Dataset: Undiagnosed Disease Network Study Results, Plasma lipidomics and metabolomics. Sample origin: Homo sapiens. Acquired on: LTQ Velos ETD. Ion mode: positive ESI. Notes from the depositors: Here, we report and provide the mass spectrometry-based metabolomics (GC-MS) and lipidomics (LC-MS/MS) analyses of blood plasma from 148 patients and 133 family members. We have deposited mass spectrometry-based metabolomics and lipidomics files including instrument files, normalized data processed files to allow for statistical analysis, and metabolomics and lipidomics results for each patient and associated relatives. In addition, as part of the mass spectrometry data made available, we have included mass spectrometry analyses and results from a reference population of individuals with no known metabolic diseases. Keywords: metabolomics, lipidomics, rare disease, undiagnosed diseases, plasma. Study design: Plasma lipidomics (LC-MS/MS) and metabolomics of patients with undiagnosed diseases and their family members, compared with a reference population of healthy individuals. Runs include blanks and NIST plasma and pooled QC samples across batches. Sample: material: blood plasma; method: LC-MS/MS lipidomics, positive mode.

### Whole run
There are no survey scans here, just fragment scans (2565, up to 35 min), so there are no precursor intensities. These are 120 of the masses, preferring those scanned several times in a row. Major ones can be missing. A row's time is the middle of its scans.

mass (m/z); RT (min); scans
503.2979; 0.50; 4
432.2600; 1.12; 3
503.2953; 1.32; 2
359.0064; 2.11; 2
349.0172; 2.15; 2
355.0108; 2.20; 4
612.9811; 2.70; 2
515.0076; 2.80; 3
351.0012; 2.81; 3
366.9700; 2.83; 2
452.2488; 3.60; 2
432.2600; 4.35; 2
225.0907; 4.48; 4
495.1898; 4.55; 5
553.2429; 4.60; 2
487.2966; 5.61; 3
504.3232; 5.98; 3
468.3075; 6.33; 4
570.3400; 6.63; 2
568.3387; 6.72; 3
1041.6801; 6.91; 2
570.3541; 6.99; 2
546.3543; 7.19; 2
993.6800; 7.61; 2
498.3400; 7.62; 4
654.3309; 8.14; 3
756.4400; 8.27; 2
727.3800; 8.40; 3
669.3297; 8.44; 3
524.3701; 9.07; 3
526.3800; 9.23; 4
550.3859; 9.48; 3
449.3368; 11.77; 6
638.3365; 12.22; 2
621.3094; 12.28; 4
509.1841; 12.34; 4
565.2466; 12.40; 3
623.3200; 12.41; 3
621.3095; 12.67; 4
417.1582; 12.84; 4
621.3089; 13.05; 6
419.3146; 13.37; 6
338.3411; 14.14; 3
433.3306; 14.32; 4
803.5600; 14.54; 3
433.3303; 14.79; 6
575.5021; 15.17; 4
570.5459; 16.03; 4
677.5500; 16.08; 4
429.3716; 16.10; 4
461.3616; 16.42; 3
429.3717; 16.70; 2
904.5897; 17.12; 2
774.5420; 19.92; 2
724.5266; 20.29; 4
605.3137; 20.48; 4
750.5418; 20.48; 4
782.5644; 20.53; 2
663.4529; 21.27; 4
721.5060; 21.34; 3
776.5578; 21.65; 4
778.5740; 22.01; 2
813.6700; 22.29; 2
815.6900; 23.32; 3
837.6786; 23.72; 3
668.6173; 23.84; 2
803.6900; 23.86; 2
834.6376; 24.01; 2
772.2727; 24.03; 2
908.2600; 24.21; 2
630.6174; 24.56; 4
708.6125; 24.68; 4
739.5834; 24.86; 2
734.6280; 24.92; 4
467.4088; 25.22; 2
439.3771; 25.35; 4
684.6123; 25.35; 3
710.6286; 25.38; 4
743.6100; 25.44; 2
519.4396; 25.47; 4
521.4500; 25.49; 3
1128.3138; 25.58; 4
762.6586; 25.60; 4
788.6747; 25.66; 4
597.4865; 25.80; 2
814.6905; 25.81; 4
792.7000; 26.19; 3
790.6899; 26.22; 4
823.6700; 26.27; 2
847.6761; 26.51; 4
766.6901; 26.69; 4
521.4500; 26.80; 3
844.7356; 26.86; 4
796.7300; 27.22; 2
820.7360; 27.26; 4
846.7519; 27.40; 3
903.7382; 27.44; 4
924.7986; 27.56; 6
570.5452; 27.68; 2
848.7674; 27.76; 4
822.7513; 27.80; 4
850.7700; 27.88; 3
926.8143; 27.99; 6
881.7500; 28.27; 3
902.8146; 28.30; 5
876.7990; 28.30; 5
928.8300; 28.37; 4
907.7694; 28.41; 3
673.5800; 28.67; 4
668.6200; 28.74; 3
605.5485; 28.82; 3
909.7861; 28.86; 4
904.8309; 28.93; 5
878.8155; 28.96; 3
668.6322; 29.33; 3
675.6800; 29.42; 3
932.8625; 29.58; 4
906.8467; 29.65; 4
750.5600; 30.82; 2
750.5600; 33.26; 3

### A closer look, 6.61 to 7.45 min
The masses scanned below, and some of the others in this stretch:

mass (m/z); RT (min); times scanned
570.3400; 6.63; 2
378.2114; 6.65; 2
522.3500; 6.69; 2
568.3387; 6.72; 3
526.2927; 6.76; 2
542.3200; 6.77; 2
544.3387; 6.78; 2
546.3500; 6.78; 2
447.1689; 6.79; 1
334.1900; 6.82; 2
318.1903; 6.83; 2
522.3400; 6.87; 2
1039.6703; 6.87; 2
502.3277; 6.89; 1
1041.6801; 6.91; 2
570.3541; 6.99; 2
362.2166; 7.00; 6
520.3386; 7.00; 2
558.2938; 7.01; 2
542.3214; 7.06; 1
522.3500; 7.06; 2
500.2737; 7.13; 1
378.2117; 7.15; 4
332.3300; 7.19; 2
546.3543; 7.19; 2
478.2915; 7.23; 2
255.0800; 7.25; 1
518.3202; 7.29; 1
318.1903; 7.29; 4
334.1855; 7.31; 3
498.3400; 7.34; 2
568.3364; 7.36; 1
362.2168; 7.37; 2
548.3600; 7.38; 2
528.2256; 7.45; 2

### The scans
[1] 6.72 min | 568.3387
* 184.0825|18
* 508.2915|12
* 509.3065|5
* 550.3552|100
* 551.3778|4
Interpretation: Ion formula probably C30H51NO7P+. This scan alone may not settle the call. Much of the strong signal is not assigned to this ion.

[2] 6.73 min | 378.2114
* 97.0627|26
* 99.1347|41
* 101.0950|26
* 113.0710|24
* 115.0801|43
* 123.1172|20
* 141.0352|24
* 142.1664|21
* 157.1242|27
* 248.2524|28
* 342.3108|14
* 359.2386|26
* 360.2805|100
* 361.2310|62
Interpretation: By mass alone: 123.1172 C9H15+, 113.0710 C5H9N2O+. No confident formula. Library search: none.

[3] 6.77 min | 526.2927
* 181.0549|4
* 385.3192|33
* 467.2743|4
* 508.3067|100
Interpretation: Ion formula probably C30H36N7O2+. This scan alone may not settle the call.

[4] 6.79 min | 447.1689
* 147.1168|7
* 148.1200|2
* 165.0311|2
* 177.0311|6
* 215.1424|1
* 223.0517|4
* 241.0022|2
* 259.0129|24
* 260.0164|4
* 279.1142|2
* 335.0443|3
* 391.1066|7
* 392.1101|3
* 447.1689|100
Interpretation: Neutral losses: C4H8 to 391.1066. By mass alone: 147.1168 C11H15+. No confident formula. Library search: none.

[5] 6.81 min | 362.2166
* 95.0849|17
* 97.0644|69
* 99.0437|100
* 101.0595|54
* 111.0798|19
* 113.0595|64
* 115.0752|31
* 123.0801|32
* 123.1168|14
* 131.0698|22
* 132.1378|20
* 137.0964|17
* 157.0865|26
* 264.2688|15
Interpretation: C17H32NO7+; most likely C17H28O7 as [M+NH4]+. No structure assigned. Estimated probability 0.79.
Annotated peaks:
157.0865 C8H13O3+
137.0964 C9H13O+
131.0698 C6H11O3+
123.1168 C9H15+
123.0801 C8H11O+
115.0752 C6H11O2+
113.0595 C6H9O2+
111.0798 C7H11O+
101.0595 C5H9O2+
99.0437 C5H7O2+
97.0644 C6H9O+
95.0849 C7H11+

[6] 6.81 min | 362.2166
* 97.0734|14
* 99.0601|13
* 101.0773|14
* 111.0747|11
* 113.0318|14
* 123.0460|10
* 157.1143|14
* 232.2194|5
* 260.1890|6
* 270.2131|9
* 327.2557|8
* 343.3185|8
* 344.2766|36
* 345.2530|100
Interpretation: The ion is C17H32NO7+. This scan alone may not settle the call. Much of the strong signal is not assigned to this ion.

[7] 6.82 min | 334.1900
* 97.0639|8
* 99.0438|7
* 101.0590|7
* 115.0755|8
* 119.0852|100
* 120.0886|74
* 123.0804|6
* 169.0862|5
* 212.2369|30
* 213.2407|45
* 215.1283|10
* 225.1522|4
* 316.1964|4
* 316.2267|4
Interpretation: By mass alone: 123.0804 C8H11O+, 119.0852 C9H11+, 115.0755 C6H11O2+, 99.0438 C5H7O2+. No confident formula. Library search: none.

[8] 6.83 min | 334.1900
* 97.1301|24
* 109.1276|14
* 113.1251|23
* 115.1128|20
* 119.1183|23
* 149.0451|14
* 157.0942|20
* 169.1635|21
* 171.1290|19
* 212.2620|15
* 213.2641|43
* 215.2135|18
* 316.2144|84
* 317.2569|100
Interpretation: By mass alone: 119.1183 C5H15N2O+. No confident formula. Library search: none.

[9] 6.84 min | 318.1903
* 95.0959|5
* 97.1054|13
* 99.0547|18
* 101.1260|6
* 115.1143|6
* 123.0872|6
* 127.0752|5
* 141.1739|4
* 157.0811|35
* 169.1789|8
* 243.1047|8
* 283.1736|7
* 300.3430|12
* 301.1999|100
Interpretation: The ion is C15H28NO6+. This scan alone may not settle the call. Much of the strong signal is not assigned to this ion.

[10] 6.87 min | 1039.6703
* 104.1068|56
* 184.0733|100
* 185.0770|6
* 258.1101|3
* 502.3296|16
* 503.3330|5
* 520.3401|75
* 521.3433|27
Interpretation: Ion formula probably C52H101N2O14P2+. Estimated probability 0.84. Likely class: Glycerophospholipids.
Annotated peaks:
184.0733 C5H15NO4P+
104.1068 C5H14NO+

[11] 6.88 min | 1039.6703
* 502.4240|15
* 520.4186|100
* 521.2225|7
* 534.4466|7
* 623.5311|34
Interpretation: Ion formula probably C52H101N2O14P2+. This scan alone may not settle the call. Much of the strong signal is not assigned to this ion.

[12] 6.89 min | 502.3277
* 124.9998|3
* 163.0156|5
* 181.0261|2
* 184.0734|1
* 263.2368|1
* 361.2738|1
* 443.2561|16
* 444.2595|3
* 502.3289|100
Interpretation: Ion formula probably C26H49NO6P+. Estimated probability 0.88.
Annotated peaks:
502.3289 C26H49NO6P+ precursor
443.2561 C23H40O6P+ (loss of C3H9N)
361.2738 C23H37O3+
184.0734 C5H15NO4P+
181.0261 C5H10O5P+
163.0156 C5H8O4P+
124.9998 C2H6O4P+

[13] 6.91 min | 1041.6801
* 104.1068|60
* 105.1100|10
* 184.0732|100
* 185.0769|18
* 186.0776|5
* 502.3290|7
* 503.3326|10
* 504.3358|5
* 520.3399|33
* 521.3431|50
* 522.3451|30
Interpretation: Ion formula probably C52H101N2O14P2+. The selected precursor is its M+2 isotope peak. Estimated probability 0.61.

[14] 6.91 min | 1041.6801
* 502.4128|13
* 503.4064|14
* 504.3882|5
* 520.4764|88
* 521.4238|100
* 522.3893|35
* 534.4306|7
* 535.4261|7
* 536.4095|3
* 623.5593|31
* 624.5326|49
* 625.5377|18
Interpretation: Ion formula probably C52H101N2O14P2+. The selected precursor is its M+2 isotope peak.

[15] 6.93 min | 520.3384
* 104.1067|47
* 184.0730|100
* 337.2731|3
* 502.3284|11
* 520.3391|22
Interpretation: Fragments are those of a lysophosphatidylcholine. Mass fits LPC 18:2, C26H50NO7P, as [M+H]+.
Annotated peaks:
520.3391 C26H51NO7P+ precursor
502.3284 C26H49NO6P+ (loss of H2O)
184.0730 C5H15NO4P+
104.1067 C5H14NO+

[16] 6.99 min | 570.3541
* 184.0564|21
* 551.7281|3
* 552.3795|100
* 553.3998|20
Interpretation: The ion is C30H53NO7P+. This scan alone may not settle the call. Much of the strong signal is not assigned to this ion.

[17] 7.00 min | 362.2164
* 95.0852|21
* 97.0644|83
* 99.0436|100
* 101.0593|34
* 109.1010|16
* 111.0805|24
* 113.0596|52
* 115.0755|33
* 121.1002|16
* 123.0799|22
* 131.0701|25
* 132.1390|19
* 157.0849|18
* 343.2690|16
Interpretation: C17H32NO7+; most likely C17H28O7 as [M+NH4]+. No structure assigned. Estimated probability 0.79.
Annotated peaks:
157.0849 C8H13O3+
131.0701 C6H11O3+
123.0799 C8H11O+
121.1002 C9H13+
115.0755 C6H11O2+
113.0596 C6H9O2+
111.0805 C7H11O+
109.1010 C8H13+
101.0593 C5H9O2+
99.0436 C5H7O2+
97.0644 C6H9O+
95.0852 C7H11+

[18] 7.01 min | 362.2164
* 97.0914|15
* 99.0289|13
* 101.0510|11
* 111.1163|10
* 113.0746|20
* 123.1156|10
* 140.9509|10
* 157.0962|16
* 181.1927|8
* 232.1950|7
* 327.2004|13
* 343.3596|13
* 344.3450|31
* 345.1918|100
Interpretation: The ion is C17H32NO7+. This scan alone may not settle the call.

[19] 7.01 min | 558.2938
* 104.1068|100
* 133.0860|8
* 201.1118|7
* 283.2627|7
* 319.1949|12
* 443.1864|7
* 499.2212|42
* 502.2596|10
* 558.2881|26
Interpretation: Appears at about the same time as scan 15, and the two masses fit one molecule, C26H50NO7P, as [M+H]+ there and [M+K]+ here. A weak lead: LPC 18:2, C26H50NO7P, [M+K]+. Another ion of the same compound would help confirm this. Estimated probability 0.57.
Annotated peaks:
499.2212 C23H41KO7P+ (loss of C3H9N)
283.2627 C18H35O2+
201.1118 C10H17O4+
104.1068 C5H14NO+

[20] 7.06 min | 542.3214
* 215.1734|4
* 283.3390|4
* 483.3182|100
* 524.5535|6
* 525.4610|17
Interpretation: Elutes with scan 15, and the two masses fit one molecule, C26H50NO7P, as [M+H]+ there and [M+Na]+ here. That would make the ion C26H50NNaO7P+.

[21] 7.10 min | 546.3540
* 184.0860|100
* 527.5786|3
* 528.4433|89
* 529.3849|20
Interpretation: Ion formula probably C28H53NO7P+. This scan alone may not settle the call.

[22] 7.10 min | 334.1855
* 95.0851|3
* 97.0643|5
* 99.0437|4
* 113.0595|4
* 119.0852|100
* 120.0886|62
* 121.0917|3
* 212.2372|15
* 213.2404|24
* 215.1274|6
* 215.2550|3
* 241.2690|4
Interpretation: The ion is C15H28NO7+. This scan alone may not settle the call.

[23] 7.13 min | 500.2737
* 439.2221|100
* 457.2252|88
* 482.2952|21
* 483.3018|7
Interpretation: The ion is C23H44NNaO7P+. This scan alone may not settle the call.

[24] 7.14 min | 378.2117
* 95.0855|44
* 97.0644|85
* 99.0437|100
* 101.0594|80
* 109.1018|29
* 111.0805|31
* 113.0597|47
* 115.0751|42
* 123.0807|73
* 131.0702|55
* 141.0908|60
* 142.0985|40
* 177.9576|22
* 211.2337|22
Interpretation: Ion formula probably C17H32NO8+. This spectrum alone may not be enough to confirm it. Estimated probability 0.54.
Annotated peaks:
141.0908 C8H13O2+
131.0702 C6H11O3+
123.0807 C8H11O+
115.0751 C6H11O2+
113.0597 C6H9O2+
111.0805 C7H11O+
109.1018 C8H13+
101.0594 C5H9O2+
99.0437 C5H7O2+
97.0644 C6H9O+
95.0855 C7H11+

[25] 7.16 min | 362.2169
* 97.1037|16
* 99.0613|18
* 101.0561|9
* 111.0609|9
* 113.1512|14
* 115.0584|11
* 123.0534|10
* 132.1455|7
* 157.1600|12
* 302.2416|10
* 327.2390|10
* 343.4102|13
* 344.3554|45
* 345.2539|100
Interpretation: The ion is C17H32NO7+. This scan alone may not settle the call. Much of the strong signal is not assigned to this ion.

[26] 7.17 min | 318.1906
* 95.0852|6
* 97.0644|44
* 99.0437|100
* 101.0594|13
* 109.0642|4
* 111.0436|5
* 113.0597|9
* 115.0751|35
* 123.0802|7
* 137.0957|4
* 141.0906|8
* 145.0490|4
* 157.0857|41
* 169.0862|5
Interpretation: C15H28NO6+; most likely C15H24O6 as [M+NH4]+. No structure assigned. Estimated probability 0.87.
Ranked candidates for C15H24O6 [M+NH4]+:
0.11 CC=COC1C(C2COC(C)(C)O2)OC2OC(C)(C)OC21
0.89 none of these
Annotated peaks:
169.0862 C9H13O3+
157.0857 C8H13O3+
145.0490 C6H9O4+
141.0906 C8H13O2+
137.0957 C9H13O+
123.0802 C8H11O+
115.0751 C6H11O2+
113.0597 C6H9O2+
111.0436 C6H7O2+
109.0642 C7H9O+
101.0594 C5H9O2+
99.0437 C5H7O2+
97.0644 C6H9O+
95.0852 C7H11+

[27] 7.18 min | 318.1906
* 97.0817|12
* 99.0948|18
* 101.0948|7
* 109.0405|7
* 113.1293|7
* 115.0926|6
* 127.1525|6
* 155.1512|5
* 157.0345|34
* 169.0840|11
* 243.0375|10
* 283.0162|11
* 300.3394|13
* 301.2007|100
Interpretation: The ion is C15H28NO6+. This scan alone may not settle the call. Much of the strong signal is not assigned to this ion.

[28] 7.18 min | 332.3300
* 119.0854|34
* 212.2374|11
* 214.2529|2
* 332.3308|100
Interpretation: [M]+ of C23H42N; probably dodecyl-[(4-ethylphenyl)methyl]-dimethylazanium, CCCCCCCCCCCC[N+](C)(C)Cc1ccc(CC)cc1 or a near isomer. Estimated probability 0.72. Likely class: Benzene and substituted derivatives.
Annotated peaks:
332.3308 C23H42N+ precursor
214.2529 C14H32N+
212.2374 C14H30N+
119.0854 C9H11+

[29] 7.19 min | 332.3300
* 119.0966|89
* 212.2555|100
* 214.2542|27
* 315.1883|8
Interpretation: The ion is C23H42N+. This scan alone may not settle the call.

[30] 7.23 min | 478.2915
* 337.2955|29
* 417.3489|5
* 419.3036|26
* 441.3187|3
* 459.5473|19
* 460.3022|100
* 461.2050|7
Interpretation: The ion is C23H45NO7P+. This scan alone may not settle the call.

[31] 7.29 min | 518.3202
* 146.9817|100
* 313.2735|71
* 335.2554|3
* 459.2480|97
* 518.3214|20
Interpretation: A weak lead: LPC 16:0, C24H50NO7P, [M+Na]+. Estimated probability 0.64.
Annotated peaks:
518.3214 C24H50NNaO7P+ precursor
459.2480 C21H41NaO7P+ (loss of C3H9N)
313.2735 C19H37O3+
146.9817 C2H5NaO4P+

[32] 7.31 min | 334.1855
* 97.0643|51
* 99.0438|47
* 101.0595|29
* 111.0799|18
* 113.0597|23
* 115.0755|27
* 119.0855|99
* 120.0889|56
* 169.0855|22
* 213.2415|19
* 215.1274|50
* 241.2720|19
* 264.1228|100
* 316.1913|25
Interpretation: The ion is C15H28NO7+. This scan alone may not settle the call. Estimated probability 0.92.
Annotated peaks:
264.1228 C14H18NO4+
215.1274 C11H19O4+
169.0855 C9H13O3+
119.0855 C9H11+
115.0755 C6H11O2+
113.0597 C6H9O2+
111.0799 C7H11O+
101.0595 C5H9O2+
99.0438 C5H7O2+
97.0643 C6H9O+

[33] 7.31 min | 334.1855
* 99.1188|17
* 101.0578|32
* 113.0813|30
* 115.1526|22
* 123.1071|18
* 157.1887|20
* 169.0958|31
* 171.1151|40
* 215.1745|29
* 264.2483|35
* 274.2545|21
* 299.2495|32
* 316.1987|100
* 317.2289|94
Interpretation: The ion is C15H28NO7+. This scan alone may not settle the call.

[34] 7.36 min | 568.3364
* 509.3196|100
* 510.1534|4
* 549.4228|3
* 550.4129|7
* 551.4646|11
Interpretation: The ion is C28H52NNaO7P+. This scan alone may not settle the call.

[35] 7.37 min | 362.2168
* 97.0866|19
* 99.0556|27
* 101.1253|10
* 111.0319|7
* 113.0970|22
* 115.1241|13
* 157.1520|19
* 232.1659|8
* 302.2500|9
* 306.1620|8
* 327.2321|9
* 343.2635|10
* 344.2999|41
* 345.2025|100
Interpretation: The ion is C17H32NO7+. This scan alone may not settle the call.

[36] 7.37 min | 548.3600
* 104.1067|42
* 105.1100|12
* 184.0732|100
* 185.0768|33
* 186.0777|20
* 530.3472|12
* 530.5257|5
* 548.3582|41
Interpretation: A weak lead: LPC 20:3, C28H52NO7P, [M+H]+. The selected precursor is its M+2 isotope peak. Estimated probability 0.53.

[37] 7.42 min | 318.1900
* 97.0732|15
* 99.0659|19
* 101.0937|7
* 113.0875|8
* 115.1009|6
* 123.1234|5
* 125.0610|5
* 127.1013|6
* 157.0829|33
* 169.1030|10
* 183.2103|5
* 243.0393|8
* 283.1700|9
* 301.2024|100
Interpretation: The ion is C15H28NO6+. This scan alone may not settle the call. Much of the strong signal is not assigned to this ion.

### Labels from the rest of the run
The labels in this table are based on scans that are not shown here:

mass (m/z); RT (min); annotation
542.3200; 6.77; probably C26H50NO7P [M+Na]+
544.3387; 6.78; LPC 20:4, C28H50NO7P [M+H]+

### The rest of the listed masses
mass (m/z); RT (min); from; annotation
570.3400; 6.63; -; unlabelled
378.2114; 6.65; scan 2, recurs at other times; unlabelled (perhaps background, or a peak's tail)
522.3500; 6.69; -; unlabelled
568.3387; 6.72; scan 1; tentatively C30H51NO7P+ (the spectrum may be mixed)
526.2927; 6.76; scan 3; tentatively C30H36N7O2+
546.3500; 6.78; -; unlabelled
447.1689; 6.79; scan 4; unlabelled
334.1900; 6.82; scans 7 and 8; unlabelled
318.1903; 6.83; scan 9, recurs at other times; probably C15H28NO6+ (the spectrum may be mixed) (perhaps background, or a peak's tail)
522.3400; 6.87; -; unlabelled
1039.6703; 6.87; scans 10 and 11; tentatively C52H101N2O14P2+
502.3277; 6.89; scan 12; tentatively C26H49NO6P+
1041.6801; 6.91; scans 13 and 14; perhaps an isotope peak of C52H101N2O14P2+
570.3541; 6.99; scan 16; probably C30H53NO7P+ (the spectrum may be mixed)
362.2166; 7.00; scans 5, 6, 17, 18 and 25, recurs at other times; probably C17H28O7 [M+NH4]+ (perhaps background, or a peak's tail)
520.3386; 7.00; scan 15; LPC 18:2, C26H50NO7P [M+H]+
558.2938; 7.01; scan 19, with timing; probably [M+K]+ of the molecule that gives 520.3386 (LPC 18:2)
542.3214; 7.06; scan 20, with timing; probably [M+Na]+ of the molecule that gives 520.3386 (LPC 18:2)
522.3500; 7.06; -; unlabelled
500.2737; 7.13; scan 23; probably C23H44NNaO7P+
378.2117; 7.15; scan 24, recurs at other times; tentatively C17H32NO8+ (perhaps background, or a peak's tail)
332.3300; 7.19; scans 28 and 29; likely dodecyl-[(4-ethylphenyl)methyl]-dimethylazanium or an isomer, C23H42N [M]+, usually a lab contaminant
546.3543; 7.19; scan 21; tentatively C28H53NO7P+
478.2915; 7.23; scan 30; probably C23H45NO7P+
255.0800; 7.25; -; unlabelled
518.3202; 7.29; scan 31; tentatively LPC 16:0, C24H50NO7P [M+Na]+
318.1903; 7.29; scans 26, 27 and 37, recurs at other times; probably C15H24O6 [M+NH4]+ (perhaps background, or a peak's tail)
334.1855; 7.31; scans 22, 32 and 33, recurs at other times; probably C15H28NO7+ (perhaps background, or a peak's tail)
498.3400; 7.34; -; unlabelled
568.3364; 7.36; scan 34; probably C28H52NNaO7P+
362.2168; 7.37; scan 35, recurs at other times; probably C17H32NO7+ (perhaps background, or a peak's tail)
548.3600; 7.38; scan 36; perhaps an isotope peak of C28H53NO7P+
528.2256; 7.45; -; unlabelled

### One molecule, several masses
- At 7.00 min, 3 masses probably come from one molecule, LPC 18:2 (C26H50NO7P): 520.3386 [M+H]+, 542.3214 [M+Na]+ and 558.2938 [M+K]+.